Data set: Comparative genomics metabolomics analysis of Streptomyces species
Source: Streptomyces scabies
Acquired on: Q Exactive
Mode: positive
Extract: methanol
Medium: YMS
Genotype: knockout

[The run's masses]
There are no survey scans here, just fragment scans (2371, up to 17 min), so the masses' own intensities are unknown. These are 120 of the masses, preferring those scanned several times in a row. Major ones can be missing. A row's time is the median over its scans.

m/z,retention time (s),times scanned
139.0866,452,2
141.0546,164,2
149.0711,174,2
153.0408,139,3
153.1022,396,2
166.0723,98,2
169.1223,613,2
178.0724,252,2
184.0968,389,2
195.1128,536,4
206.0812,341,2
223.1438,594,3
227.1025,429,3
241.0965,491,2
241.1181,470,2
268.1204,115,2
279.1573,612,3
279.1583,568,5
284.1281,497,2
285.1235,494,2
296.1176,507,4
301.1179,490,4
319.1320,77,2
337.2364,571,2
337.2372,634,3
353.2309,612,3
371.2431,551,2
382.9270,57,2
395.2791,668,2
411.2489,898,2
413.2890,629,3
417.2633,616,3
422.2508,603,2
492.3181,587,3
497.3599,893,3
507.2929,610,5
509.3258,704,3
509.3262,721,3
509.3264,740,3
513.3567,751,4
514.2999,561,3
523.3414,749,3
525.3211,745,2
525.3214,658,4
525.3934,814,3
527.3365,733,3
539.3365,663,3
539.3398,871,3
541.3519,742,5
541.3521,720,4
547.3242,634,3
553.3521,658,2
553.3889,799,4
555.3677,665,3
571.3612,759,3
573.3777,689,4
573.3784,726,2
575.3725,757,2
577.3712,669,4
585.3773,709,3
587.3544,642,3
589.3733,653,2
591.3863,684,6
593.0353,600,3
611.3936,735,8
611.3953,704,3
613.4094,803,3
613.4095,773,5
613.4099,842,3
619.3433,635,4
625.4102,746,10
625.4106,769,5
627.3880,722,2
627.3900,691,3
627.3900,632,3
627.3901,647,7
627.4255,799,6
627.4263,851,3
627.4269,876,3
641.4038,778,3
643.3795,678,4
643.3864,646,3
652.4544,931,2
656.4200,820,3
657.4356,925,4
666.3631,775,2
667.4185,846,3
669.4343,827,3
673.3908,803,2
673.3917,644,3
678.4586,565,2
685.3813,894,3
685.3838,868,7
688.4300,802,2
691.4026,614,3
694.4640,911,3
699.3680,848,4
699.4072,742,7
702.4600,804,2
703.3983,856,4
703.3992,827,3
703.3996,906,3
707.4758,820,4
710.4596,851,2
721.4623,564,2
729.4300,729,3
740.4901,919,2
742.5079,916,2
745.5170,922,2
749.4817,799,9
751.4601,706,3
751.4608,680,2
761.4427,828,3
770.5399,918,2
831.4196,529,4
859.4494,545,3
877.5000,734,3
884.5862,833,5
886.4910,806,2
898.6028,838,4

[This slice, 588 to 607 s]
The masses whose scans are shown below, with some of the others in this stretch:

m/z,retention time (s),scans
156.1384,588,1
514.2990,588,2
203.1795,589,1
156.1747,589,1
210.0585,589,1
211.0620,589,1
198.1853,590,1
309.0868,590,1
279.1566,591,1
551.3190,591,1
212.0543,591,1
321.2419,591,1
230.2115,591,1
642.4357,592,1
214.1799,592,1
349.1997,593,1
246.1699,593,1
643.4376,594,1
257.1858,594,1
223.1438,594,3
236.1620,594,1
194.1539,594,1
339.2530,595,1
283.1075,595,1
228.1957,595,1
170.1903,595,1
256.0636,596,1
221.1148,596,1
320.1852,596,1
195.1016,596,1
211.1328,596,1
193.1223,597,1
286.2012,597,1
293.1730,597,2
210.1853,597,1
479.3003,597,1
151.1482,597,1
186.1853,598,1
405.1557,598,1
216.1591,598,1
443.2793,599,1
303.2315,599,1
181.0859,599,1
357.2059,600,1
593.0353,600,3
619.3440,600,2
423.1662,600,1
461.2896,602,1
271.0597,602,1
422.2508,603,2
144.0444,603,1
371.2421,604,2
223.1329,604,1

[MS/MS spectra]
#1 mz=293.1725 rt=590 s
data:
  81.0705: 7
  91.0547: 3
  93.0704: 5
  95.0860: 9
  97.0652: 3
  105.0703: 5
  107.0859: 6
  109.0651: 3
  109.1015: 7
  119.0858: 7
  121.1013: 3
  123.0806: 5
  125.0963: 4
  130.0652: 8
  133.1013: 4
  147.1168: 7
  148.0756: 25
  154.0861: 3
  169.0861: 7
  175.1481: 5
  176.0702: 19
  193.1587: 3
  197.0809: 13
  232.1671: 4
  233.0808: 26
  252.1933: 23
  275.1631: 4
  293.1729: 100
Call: Tentative composition C15H26NaO4+. This scan alone may not settle the call.
Fragment ions: 81.0705 C6H9+ | 91.0547 C7H7+ | 93.0704 C7H9+ | 95.0860 C7H11+ | 97.0652 C6H9O+ | 105.0703 C8H9+ | 107.0859 C8H11+ | 109.0651 C7H9O+ | 109.1015 C8H13+ | 119.0858 C9H11+ | 121.1013 C9H13+ | 123.0806 C8H11O+ | 125.0963 C8H13O+ | 133.1013 C10H13+ | 147.1168 C11H15+ | 169.0861 C9H13O3+ | 175.1481 C13H19+ | 193.1587 C13H21O+ | 275.1631 C15H24NaO3+ loss of H2O | 293.1729 C15H26NaO4+ precursor

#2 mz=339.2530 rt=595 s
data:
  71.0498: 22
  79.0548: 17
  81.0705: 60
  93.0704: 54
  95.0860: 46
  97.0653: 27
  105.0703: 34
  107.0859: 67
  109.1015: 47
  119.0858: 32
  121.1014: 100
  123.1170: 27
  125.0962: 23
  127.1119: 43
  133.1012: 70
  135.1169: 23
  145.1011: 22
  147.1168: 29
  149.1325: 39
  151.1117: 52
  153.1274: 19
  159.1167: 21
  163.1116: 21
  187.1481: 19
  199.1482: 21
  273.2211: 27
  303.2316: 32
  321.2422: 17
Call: Ion C20H35O4+, likely [M+H]+ of C20H34O4; structure open.
Fragment ions: 71.0498 C4H7O+ | 79.0548 C6H7+ | 81.0705 C6H9+ | 93.0704 C7H9+ | 95.0860 C7H11+ | 97.0653 C6H9O+ | 105.0703 C8H9+ | 107.0859 C8H11+ | 109.1015 C8H13+ | 119.0858 C9H11+ | 121.1014 C9H13+ | 123.1170 C9H15+ | 125.0962 C8H13O+ | 127.1119 C8H15O+ | 133.1012 C10H13+ | 135.1169 C10H15+ | 145.1011 C11H13+ | 147.1168 C11H15+ | 149.1325 C11H17+ | 151.1117 C10H15O+ | 153.1274 C10H17O+ | 159.1167 C12H15+ | 163.1116 C11H15O+ | 273.2211 C19H29O+ | 303.2316 C20H31O2+ loss of 2 H2O | 321.2422 C20H33O3+ loss of H2O

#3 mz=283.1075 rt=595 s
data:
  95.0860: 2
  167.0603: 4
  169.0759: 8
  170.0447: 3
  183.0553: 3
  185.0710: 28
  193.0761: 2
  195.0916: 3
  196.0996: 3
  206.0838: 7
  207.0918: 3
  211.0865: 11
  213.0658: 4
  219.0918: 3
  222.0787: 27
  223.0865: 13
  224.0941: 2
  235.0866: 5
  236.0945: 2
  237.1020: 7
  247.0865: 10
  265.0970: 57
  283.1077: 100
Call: Ion C16H15N2O3+, likely [M+H]+ of C16H14N2O3; structure open.
Possible structures (probability): O=C(CO)CCC(=O)c1nccc2c1[nH]c1ccccc12 as [M+H]+ (in silico), p=0.13 | 3,4,5-trihydroxy-1-(9H-pyrido[3,4-b]indol-1-yl)pentan-1-one, O=C(CC(O)C(O)CO)c1nccc2c1[nH]c1ccccc12 as [M+H-H2O]+, p=0.07 | OCC(O)C1C=C(O)c2nccc3c4ccccc4n1c23 as [M+H]+ (in silico), p=0.03 | none of these, p=0.77
Fragment ions: 167.0603 C11H7N2+ | 169.0759 C11H9N2+ | 183.0553 C11H7N2O+ | 185.0710 C11H9N2O+ loss of C5H6O2 | 193.0761 C13H9N2+ loss of C3H6O3 | 195.0916 C13H11N2+ loss of C3H4O3 | 206.0838 C14H10N2+• | 207.0918 C14H11N2+ loss of C2H4O3 | 211.0865 C13H11N2O+ loss of C3H4O2 | 213.0658 C12H9N2O2+ loss of C4H6O | 219.0918 C15H11N2+ loss of CH2O2 + H2O | 222.0787 C14H10N2O+• | 223.0865 C14H11N2O+ loss of C2H4O2 | 235.0866 C15H11N2O+ loss of CH4O2 | 237.1020 C15H13N2O+ loss of CH2O2 | 247.0865 C16H11N2O+ loss of 2 H2O | 265.0970 C16H13N2O2+ loss of H2O | 283.1077 C16H15N2O3+ precursor

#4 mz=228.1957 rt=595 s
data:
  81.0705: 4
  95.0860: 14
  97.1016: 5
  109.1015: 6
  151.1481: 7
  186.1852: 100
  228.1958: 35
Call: Ion C13H26NO2+, likely [M+H]+ of C13H25NO2; structure open.
Possible structures for C13H25NO2 [M+H]+ (probability): N-(9-methyl-8-oxodecyl)acetamide, CC(=O)NCCCCCCCC(=O)C(C)C, p=0.14 | N-(10-oxoundecyl)acetamide, CC(=O)CCCCCCCCCNC(C)=O, p=0.13 | CCCC(O)CC1CCCC(CC(C)=O)N1, p=0.12 | N-(8-oxoundecyl)acetamide, CCCC(=O)CCCCCCCNC(C)=O, p=0.04 | none of these, p=0.57
Fragment ions: 95.0860 C7H11+ | 97.1016 C7H13+ | 109.1015 C8H13+ | 151.1481 C11H19+ loss of C2H7NO2 | 186.1852 C11H24NO+ loss of C2H2O | 228.1958 C13H26NO2+ precursor

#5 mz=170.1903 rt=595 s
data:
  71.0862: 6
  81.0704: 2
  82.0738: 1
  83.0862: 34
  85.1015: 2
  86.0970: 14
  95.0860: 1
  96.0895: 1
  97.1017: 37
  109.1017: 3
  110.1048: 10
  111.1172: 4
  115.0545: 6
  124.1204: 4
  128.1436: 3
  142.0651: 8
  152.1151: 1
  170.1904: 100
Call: Ion C11H24N+, likely [M+H]+ of C11H23N; structure open.
Fragment ions: 71.0862 C5H11+ loss of C6H13N | 81.0704 C6H9+ | 83.0862 C6H11+ loss of C5H13N | 85.1015 C6H13+ loss of C5H11N | 86.0970 C5H12N+ loss of C6H12 | 97.1017 C7H13+ loss of C4H11N | 111.1172 C8H15+ loss of C3H9N | 128.1436 C8H18N+ loss of C3H6 | 170.1904 C11H24N+ precursor

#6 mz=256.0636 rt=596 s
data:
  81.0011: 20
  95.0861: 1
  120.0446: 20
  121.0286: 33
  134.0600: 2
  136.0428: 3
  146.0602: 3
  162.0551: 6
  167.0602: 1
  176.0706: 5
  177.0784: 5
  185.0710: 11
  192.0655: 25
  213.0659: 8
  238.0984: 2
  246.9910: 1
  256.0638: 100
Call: Candidate ion formulas, none certain: C11H14NO4S+ 0.79. Top candidate: [M+H]+ of C11H13NO4S. Under C11H14NO4S+: fragments: 192.0655 C10H10NO3+, 176.0706 C10H10NO2+, 162.0551 C9H8NO2+, 146.0602 C9H8NO+, 136.0428 C4H10NO2S+, 134.0600 C8H8NO+, 121.0286 C7H5O2+, 120.0446 C7H6NO+, 81.0011 CH5O2S+.

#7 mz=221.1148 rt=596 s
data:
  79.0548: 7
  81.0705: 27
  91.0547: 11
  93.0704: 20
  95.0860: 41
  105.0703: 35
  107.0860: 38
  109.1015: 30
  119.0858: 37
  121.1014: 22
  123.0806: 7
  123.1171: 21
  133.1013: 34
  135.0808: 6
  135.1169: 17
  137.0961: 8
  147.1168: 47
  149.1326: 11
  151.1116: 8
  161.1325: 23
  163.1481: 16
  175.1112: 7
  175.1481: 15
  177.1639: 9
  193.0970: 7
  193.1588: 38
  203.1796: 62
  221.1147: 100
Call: Tentative composition C11H18NaO3+.
Fragment ions: 79.0548 C6H7+ | 81.0705 C6H9+ | 91.0547 C7H7+ | 93.0704 C7H9+ | 95.0860 C7H11+ | 105.0703 C8H9+ | 107.0860 C8H11+ | 109.1015 C8H13+ | 119.0858 C9H11+ | 121.1014 C9H13+ | 123.0806 C8H11O+ loss of C3H7NaO2 | 123.1171 C9H15+ loss of C2H3NaO3 | 133.1013 C10H13+ | 135.0808 C9H11O+ | 135.1169 C10H15+ loss of CH3NaO3 | 137.0961 C9H13O+ loss of C2H5NaO2 | 147.1168 C11H15+ | 151.1116 C10H15O+ loss of CH3NaO2 | 221.1147 C11H18NaO3+ precursor

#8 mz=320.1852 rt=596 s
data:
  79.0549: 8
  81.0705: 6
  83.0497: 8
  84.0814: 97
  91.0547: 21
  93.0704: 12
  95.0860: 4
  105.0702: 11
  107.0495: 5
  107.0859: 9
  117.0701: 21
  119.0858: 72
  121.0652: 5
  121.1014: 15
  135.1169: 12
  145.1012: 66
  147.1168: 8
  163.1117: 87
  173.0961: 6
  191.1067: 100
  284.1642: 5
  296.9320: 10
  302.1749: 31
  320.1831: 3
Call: [M+H]+ of C18H25NO4; a weak lead is Coronatine, CCC1C=C(C(=O)NC2(C(=O)O)CC2CC)C2CCC(=O)C2C1 or something close to it.
Possible structures for C18H25NO4 [M+H]+ (probability): Coronatine, CCC1C=C(C(=O)NC2(C(=O)O)CC2CC)C2CCC(=O)C2C1, p=0.34 | CCC1C=C(C(=O)N2C(=O)OCC2C(C)C)C2CCC(=O)C2C1, p=0.05 | none of these, p=0.61
Fragment ions: 79.0549 C6H7+ | 81.0705 C6H9+ | 83.0497 C5H7O+ | 84.0814 C5H10N+ | 91.0547 C7H7+ | 93.0704 C7H9+ | 105.0702 C8H9+ | 107.0495 C7H7O+ | 107.0859 C8H11+ | 117.0701 C9H9+ | 119.0858 C9H11+ | 121.0652 C8H9O+ | 121.1014 C9H13+ | 135.1169 C10H15+ | 145.1012 C11H13+ | 147.1168 C11H15+ | 163.1117 C11H15O+ | 173.0961 C12H13O+ | 191.1067 C12H15O2+ | 284.1642 C18H22NO2+ loss of 2 H2O | 302.1749 C18H24NO3+ loss of H2O | 320.1831 C18H26NO4+ precursor

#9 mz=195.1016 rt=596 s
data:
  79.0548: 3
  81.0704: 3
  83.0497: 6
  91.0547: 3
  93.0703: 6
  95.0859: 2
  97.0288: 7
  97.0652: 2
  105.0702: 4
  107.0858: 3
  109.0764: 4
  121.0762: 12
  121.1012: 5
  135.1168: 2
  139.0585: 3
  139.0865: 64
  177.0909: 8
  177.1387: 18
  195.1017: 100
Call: Tentative composition C11H15O3+.

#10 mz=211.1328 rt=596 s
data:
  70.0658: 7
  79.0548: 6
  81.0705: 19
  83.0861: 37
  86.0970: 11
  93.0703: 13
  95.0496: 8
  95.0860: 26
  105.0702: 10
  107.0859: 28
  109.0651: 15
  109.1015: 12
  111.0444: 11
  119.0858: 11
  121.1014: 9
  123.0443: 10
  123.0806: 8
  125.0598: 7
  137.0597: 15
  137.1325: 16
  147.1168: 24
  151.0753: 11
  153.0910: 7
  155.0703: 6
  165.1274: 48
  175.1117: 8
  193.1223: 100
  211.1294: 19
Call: Losses from the precursor: H2O to 193.1223, CH2O2 to 165.1274, CH2O2 + H2O to 147.1168, C2H2O3 to 137.1325. Fragments with one fitting formula: 165.1274 C11H17O+, 155.0703 C8H11O3+, 147.1168 C11H15+, 137.1325 C10H17+, 125.0598 C7H9O2+, 123.0806 C8H11O+, 123.0443 C7H7O2+, 121.1014 C9H13+, 119.0858 C9H11+, 111.0444 C6H7O2+, 109.1015 C8H13+, 109.0651 C7H9O+, 107.0859 C8H11+, 105.0702 C8H9+, 95.0860 C7H11+, 95.0496 C6H7O+, 93.0703 C7H9+, 86.0970 C5H12N+, 83.0861 C6H11+, 81.0705 C6H9+, 79.0548 C6H7+.

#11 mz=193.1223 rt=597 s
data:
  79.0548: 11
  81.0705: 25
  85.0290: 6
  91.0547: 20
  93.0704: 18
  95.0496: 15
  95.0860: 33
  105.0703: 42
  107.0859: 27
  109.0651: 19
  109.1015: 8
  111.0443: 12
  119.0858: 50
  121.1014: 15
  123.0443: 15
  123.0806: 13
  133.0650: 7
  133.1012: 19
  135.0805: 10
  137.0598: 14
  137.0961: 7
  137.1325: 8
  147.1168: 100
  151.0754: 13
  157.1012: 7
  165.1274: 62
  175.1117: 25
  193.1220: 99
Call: Composition C12H17O2+; not identified further.
Fragment ions: 79.0548 C6H7+ | 81.0705 C6H9+ | 85.0290 C4H5O2+ | 91.0547 C7H7+ | 93.0704 C7H9+ | 95.0496 C6H7O+ loss of C6H10O | 95.0860 C7H11+ loss of C5H6O2 | 105.0703 C8H9+ loss of C4H8O2 | 107.0859 C8H11+ loss of C4H6O2 | 109.0651 C7H9O+ loss of C5H8O | 109.1015 C8H13+ loss of C4H4O2 | 111.0443 C6H7O2+ loss of C6H10 | 119.0858 C9H11+ loss of C3H6O2 | 121.1014 C9H13+ loss of C3H4O2 | 123.0443 C7H7O2+ loss of C5H10 | 123.0806 C8H11O+ loss of C4H6O | 133.0650 C9H9O+ loss of C3H8O | 133.1012 C10H13+ loss of C2H4O2 | 135.0805 C9H11O+ loss of C3H6O | 137.0598 C8H9O2+ loss of C4H8 | 137.0961 C9H13O+ loss of C3H4O | 137.1325 C10H17+ loss of C2O2 | 147.1168 C11H15+ loss of CH2O2 | 151.0754 C9H11O2+ loss of C3H6 | 157.1012 C12H13+ loss of 2 H2O | 165.1274 C11H17O+ loss of CO | 175.1117 C12H15O+ loss of H2O | 193.1220 C12H17O2+ precursor

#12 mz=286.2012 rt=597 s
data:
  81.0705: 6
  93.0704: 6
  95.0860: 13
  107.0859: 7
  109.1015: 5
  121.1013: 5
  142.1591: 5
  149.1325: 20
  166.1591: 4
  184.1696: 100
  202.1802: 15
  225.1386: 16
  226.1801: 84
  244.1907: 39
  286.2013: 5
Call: Composition C15H28NO4+; not identified further.
Fragment ions: 81.0705 C6H9+ | 93.0704 C7H9+ | 95.0860 C7H11+ | 107.0859 C8H11+ | 109.1015 C8H13+ | 121.1013 C9H13+ | 142.1591 C9H20N+ | 149.1325 C11H17+ | 166.1591 C11H20N+ | 184.1696 C11H22NO+ | 202.1802 C11H24NO2+ loss of C4H4O2 | 226.1801 C13H24NO2+ loss of C2H4O2 | 244.1907 C13H26NO3+ loss of C2H2O | 286.2013 C15H28NO4+ precursor

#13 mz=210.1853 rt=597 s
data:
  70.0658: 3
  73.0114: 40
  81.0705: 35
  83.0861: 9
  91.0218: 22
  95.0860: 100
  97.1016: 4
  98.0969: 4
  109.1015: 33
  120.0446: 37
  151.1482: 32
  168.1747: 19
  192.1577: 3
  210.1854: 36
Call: Composition C13H24NO+; not identified further.
Fragment ions: 81.0705 C6H9+ | 83.0861 C6H11+ | 95.0860 C7H11+ | 109.1015 C8H13+ | 151.1482 C11H19+ loss of C2H5NO | 168.1747 C11H22N+ loss of C2H2O | 210.1854 C13H24NO+ precursor

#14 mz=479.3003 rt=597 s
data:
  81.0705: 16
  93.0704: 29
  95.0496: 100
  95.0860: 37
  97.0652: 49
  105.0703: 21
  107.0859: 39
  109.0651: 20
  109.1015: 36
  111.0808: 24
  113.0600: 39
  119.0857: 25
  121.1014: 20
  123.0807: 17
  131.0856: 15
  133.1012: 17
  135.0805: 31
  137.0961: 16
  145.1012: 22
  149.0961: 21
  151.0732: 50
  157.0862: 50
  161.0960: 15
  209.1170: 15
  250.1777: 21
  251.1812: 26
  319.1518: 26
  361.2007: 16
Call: Composition C27H43O7+; not identified further.
Fragment ions: 81.0705 C6H9+ | 93.0704 C7H9+ | 95.0496 C6H7O+ | 95.0860 C7H11+ | 97.0652 C6H9O+ | 105.0703 C8H9+ | 107.0859 C8H11+ | 109.0651 C7H9O+ | 109.1015 C8H13+ | 111.0808 C7H11O+ | 113.0600 C6H9O2+ | 119.0857 C9H11+ | 121.1014 C9H13+ | 123.0807 C8H11O+ | 131.0856 C10H11+ | 133.1012 C10H13+ | 135.0805 C9H11O+ | 137.0961 C9H13O+ | 145.1012 C11H13+ | 149.0961 C10H13O+ | 157.0862 C8H13O3+ | 161.0960 C11H13O+ | 209.1170 C12H17O3+ | 361.2007 C21H29O5+

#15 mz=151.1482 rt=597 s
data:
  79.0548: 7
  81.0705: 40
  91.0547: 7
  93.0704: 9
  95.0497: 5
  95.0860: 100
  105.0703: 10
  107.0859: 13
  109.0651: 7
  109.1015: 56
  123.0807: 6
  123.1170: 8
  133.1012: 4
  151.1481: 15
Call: Composition C11H19+; not identified further.
Fragment ions: 79.0548 C6H7+ loss of C5H12 | 81.0705 C6H9+ loss of C5H10 | 93.0704 C7H9+ loss of C4H10 | 95.0860 C7H11+ loss of C4H8 | 107.0859 C8H11+ loss of C3H8 | 109.1015 C8H13+ loss of C3H6 | 123.1170 C9H15+ loss of C2H4 | 151.1481 C11H19+ precursor

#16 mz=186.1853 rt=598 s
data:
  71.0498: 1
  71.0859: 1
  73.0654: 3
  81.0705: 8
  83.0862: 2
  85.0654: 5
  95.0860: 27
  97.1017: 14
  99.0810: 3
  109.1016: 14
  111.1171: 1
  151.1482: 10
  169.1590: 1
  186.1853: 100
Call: Composition C11H24NO+; not identified further.
Fragment ions: 71.0498 C4H7O+ | 73.0654 C4H9O+ | 81.0705 C6H9+ | 83.0862 C6H11+ | 85.0654 C5H9O+ | 95.0860 C7H11+ | 97.1017 C7H13+ loss of C4H11NO | 99.0810 C6H11O+ loss of C5H13N | 109.1016 C8H13+ | 111.1171 C8H15+ loss of C3H9NO | 151.1482 C11H19+ loss of H2O + NH3 | 186.1853 C11H24NO+ precursor

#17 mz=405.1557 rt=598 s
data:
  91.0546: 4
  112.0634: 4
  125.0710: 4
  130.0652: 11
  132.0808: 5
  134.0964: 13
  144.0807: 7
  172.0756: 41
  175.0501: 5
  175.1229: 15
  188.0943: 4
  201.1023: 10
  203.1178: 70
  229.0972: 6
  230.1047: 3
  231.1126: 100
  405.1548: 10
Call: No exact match. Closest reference: a known compound, CN1C(=O)C(Cc2c[nH]c3cccc([N+](=O)[O-])c23)N(C)C(=O)C1=Cc1cccc(O)c1 ([M+H]+ 421.1506), shifted by -15.9949 (-O). Ion C22H21N4O4+, neutral C22H20N4O4. Most simply one oxygen fewer (a deoxy form), position undetermined.
Fragment ions: 91.0546 C7H7+ | 125.0710 C6H9N2O+ | 130.0652 C9H8N+ | 132.0808 C9H10N+ | 134.0964 C9H12N+ | 144.0807 C10H10N+ | 172.0756 C11H10NO+ | 175.0501 C9H7N2O2+ | 175.1229 C11H15N2+ | 201.1023 C12H13N2O+ | 203.1178 C12H15N2O+ | 229.0972 C13H13N2O2+ | 231.1126 C13H15N2O2+ | 405.1548 C22H21N4O4+ precursor

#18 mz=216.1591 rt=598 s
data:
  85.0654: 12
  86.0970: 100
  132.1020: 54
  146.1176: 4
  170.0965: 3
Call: Ion C11H22NO3+, likely [M+H]+ of C11H21NO3; structure open. Class: Carboxylic acids and derivatives.
Possible structures for C11H21NO3 [M+H]+ (probability): 4-methyl-2-(3-methylbutanoylamino)pentanoic acid, CC(C)CC(=O)NC(CC(C)C)C(=O)O (in silico), p=0.05 | 4-methyl-2-(2-methylbutanoylamino)pentanoic acid, CCC(C)C(=O)NC(CC(C)C)C(=O)O, p=0.05 | none of these, p=0.90
Fragment ions: 85.0654 C5H9O+ | 86.0970 C5H12N+ | 132.1020 C6H14NO2+ loss of C5H8O

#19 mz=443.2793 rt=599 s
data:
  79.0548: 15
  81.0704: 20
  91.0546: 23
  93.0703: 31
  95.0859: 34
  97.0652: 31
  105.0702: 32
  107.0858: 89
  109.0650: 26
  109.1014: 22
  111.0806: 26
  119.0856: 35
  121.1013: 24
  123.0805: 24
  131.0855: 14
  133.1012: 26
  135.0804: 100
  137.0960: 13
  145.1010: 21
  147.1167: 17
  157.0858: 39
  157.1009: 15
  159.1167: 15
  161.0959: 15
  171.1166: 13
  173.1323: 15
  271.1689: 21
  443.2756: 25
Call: Composition C27H39O5+; not identified further.
Fragment ions: 79.0548 C6H7+ | 81.0704 C6H9+ | 91.0546 C7H7+ | 93.0703 C7H9+ | 95.0859 C7H11+ | 97.0652 C6H9O+ | 105.0702 C8H9+ | 107.0858 C8H11+ | 109.0650 C7H9O+ | 109.1014 C8H13+ | 111.0806 C7H11O+ | 119.0856 C9H11+ | 121.1013 C9H13+ | 123.0805 C8H11O+ | 131.0855 C10H11+ | 133.1012 C10H13+ | 135.0804 C9H11O+ | 137.0960 C9H13O+ | 145.1010 C11H13+ | 147.1167 C11H15+ | 157.0858 C8H13O3+ | 157.1009 C12H13+ | 159.1167 C12H15+ | 161.0959 C11H13O+ | 171.1166 C13H15+ | 173.1323 C13H17+ | 271.1689 C18H23O2+ | 443.2756 C27H39O5+ precursor

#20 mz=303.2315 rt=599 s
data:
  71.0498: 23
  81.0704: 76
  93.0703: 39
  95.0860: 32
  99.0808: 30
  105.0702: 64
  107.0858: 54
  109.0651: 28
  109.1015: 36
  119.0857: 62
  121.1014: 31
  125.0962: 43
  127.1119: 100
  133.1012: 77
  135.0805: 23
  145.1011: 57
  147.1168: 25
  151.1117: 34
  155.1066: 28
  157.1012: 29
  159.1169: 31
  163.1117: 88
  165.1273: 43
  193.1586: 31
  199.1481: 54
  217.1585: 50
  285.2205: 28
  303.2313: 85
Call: Comes out with scan 2, and the two masses fit one molecule, C20H34O4, as [M+H]+ there and [M+H-2H2O]+ here. So this ion is probably C20H31O2+.
Fragment ions: 71.0498 C4H7O+ | 81.0704 C6H9+ | 93.0703 C7H9+ | 95.0860 C7H11+ | 99.0808 C6H11O+ | 105.0702 C8H9+ | 107.0858 C8H11+ | 109.0651 C7H9O+ | 109.1015 C8H13+ | 119.0857 C9H11+ | 121.1014 C9H13+ | 125.0962 C8H13O+ | 127.1119 C8H15O+ | 133.1012 C10H13+ | 135.0805 C9H11O+ | 145.1011 C11H13+ | 147.1168 C11H15+ | 151.1117 C10H15O+ | 155.1066 C9H15O2+ | 157.1012 C12H13+ | 159.1169 C12H15+ | 163.1117 C11H15O+ | 165.1273 C11H17O+ | 193.1586 C13H21O+ | 199.1481 C15H19+ | 217.1585 C15H21O+ loss of C5H10O | 303.2313 C20H31O2+ precursor

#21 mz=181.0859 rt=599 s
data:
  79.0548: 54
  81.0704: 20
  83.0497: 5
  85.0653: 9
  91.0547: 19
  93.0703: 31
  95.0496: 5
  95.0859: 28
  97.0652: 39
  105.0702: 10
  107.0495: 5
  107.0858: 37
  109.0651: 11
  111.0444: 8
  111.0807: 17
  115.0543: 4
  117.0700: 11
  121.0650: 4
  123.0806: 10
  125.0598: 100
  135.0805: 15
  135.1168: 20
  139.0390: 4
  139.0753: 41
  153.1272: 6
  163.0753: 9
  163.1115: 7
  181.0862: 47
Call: Ion C10H13O3+, likely [M+H]+ of C10H12O3; structure open.
Possible structures for C10H12O3 [M+H]+ (probability): Anisyl acetate, COc1ccc(COC(C)=O)cc1, p=0.11 | Ethyl (R)-(-)-mandelate, CCOC(=O)C(O)c1ccccc1, p=0.11 | none of these, p=0.78
Fragment ions: 79.0548 C6H7+ | 81.0704 C6H9+ | 83.0497 C5H7O+ loss of C5H6O2 | 85.0653 C5H9O+ loss of C5H4O2 | 91.0547 C7H7+ loss of C3H6O3 | 93.0703 C7H9+ loss of C3H4O3 | 95.0496 C6H7O+ loss of C4H6O2 | 95.0859 C7H11+ loss of C3H2O3 | 97.0652 C6H9O+ loss of C4H4O2 | 105.0702 C8H9+ loss of C2H4O3 | 107.0495 C7H7O+ loss of C3H6O2 | 107.0858 C8H11+ loss of C2H2O3 | 109.0651 C7H9O+ loss of C3H4O2 | 111.0444 C6H7O2+ loss of C4H6O | 111.0807 C7H11O+ loss of C3H2O2 | 115.0543 C9H7+ | 117.0700 C9H9+ loss of CH2O2 + H2O | 121.0650 C8H9O+ loss of C2H4O2 | 123.0806 C8H11O+ loss of C2H2O2 | 125.0598 C7H9O2+ loss of C3H4O | 135.0805 C9H11O+ loss of CH2O2 | 139.0390 C7H7O3+ loss of C3H6 | 139.0753 C8H11O2+ loss of C2H2O | 163.0753 C10H11O2+ loss of H2O | 181.0862 C10H13O3+ precursor

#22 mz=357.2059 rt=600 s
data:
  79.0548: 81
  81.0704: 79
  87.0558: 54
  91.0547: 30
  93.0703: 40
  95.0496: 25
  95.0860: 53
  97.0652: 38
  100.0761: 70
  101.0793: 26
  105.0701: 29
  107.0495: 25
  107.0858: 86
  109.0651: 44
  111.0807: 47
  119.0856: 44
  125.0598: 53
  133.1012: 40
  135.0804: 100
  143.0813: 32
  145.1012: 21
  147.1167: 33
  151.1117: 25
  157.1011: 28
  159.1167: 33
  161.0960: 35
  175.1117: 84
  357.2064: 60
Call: Composition C22H29O4+; not identified further.
Fragment ions: 79.0548 C6H7+ | 81.0704 C6H9+ | 91.0547 C7H7+ | 93.0703 C7H9+ | 95.0496 C6H7O+ | 95.0860 C7H11+ | 97.0652 C6H9O+ | 105.0701 C8H9+ | 107.0495 C7H7O+ | 107.0858 C8H11+ | 109.0651 C7H9O+ | 111.0807 C7H11O+ | 119.0856 C9H11+ | 125.0598 C7H9O2+ | 133.1012 C10H13+ | 135.0804 C9H11O+ | 145.1012 C11H13+ | 147.1167 C11H15+ | 151.1117 C10H15O+ | 157.1011 C12H13+ | 159.1167 C12H15+ | 161.0960 C11H13O+ | 175.1117 C12H15O+ | 357.2064 C22H29O4+ precursor

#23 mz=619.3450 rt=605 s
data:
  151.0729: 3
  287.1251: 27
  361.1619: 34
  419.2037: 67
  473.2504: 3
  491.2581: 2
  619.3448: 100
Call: Ion C32H52NaO10+, likely [M+Na]+ of C32H52O10; structure open.
Fragment ions: 151.0729 C7H12NaO2+ | 287.1251 C15H20NaO4+ | 361.1619 C18H26NaO6+ | 419.2037 C21H32NaO7+ | 619.3448 C32H52NaO10+ precursor

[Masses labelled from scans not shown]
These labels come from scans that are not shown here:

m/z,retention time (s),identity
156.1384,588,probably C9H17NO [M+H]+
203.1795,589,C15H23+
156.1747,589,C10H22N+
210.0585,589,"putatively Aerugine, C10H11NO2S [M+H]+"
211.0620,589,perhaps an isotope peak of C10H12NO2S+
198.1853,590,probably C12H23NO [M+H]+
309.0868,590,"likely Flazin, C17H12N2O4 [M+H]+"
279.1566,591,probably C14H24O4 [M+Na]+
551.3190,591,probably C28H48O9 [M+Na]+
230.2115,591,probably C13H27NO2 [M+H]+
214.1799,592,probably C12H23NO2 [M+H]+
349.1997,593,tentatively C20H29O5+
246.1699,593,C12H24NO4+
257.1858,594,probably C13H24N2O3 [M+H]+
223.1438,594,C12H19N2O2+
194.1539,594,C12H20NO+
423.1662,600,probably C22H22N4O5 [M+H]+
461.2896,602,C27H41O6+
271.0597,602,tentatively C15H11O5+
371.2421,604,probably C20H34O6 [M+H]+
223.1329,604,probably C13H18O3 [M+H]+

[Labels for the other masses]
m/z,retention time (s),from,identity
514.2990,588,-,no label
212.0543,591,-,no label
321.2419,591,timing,probably [M+H-H2O]+ of the molecule that gives 339.2530 (C20H34O4)
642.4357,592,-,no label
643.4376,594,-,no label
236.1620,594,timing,probably [M+Na]+ of the molecule that gives 214.1799 (C12H23NO2)
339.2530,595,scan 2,probably C20H34O4 [M+H]+
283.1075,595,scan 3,probably C16H14N2O3 [M+H]+
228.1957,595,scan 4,probably C13H25NO2 [M+H]+
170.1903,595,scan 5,probably C11H23N [M+H]+
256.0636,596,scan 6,no label
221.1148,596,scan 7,tentatively C11H18NaO3+
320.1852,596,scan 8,"tentatively Coronatine or an isomer, C18H25NO4 [M+H]+"
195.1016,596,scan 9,tentatively C11H15O3+
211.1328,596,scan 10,no label
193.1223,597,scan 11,C12H17O2+
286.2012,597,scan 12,C15H28NO4+
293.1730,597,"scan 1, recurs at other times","tentatively C15H26NaO4+ (perhaps background, or a peak's tail)"
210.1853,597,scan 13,C13H24NO+
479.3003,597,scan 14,C27H43O7+
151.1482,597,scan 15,C11H19+
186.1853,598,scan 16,C11H24NO+
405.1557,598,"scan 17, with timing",probably [M+H-H2O]+ of the molecule that gives 423.1662 (C22H22N4O5)
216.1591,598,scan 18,probably C11H21NO3 [M+H]+
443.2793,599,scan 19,C27H39O5+
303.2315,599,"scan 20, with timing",probably [M+H-2H2O]+ of the molecule that gives 339.2530 (C20H34O4)
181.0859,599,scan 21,probably C10H12O3 [M+H]+
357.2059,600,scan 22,C22H29O4+
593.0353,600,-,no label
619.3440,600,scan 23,probably C32H52O10 [M+Na]+
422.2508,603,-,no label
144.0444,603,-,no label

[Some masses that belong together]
- At 592 s, 2 masses probably come from one molecule, C12H23NO2: 214.1799 [M+H]+ and 236.1620 [M+Na]+.
- At 595 s, 3 masses probably come from one molecule, C20H34O4: 339.2530 [M+H]+, 321.2419 [M+H-H2O]+ and 303.2315 [M+H-2H2O]+.
- At 600 s, 2 masses probably come from one molecule, C22H22N4O5: 423.1662 [M+H]+ and 405.1557 [M+H-H2O]+.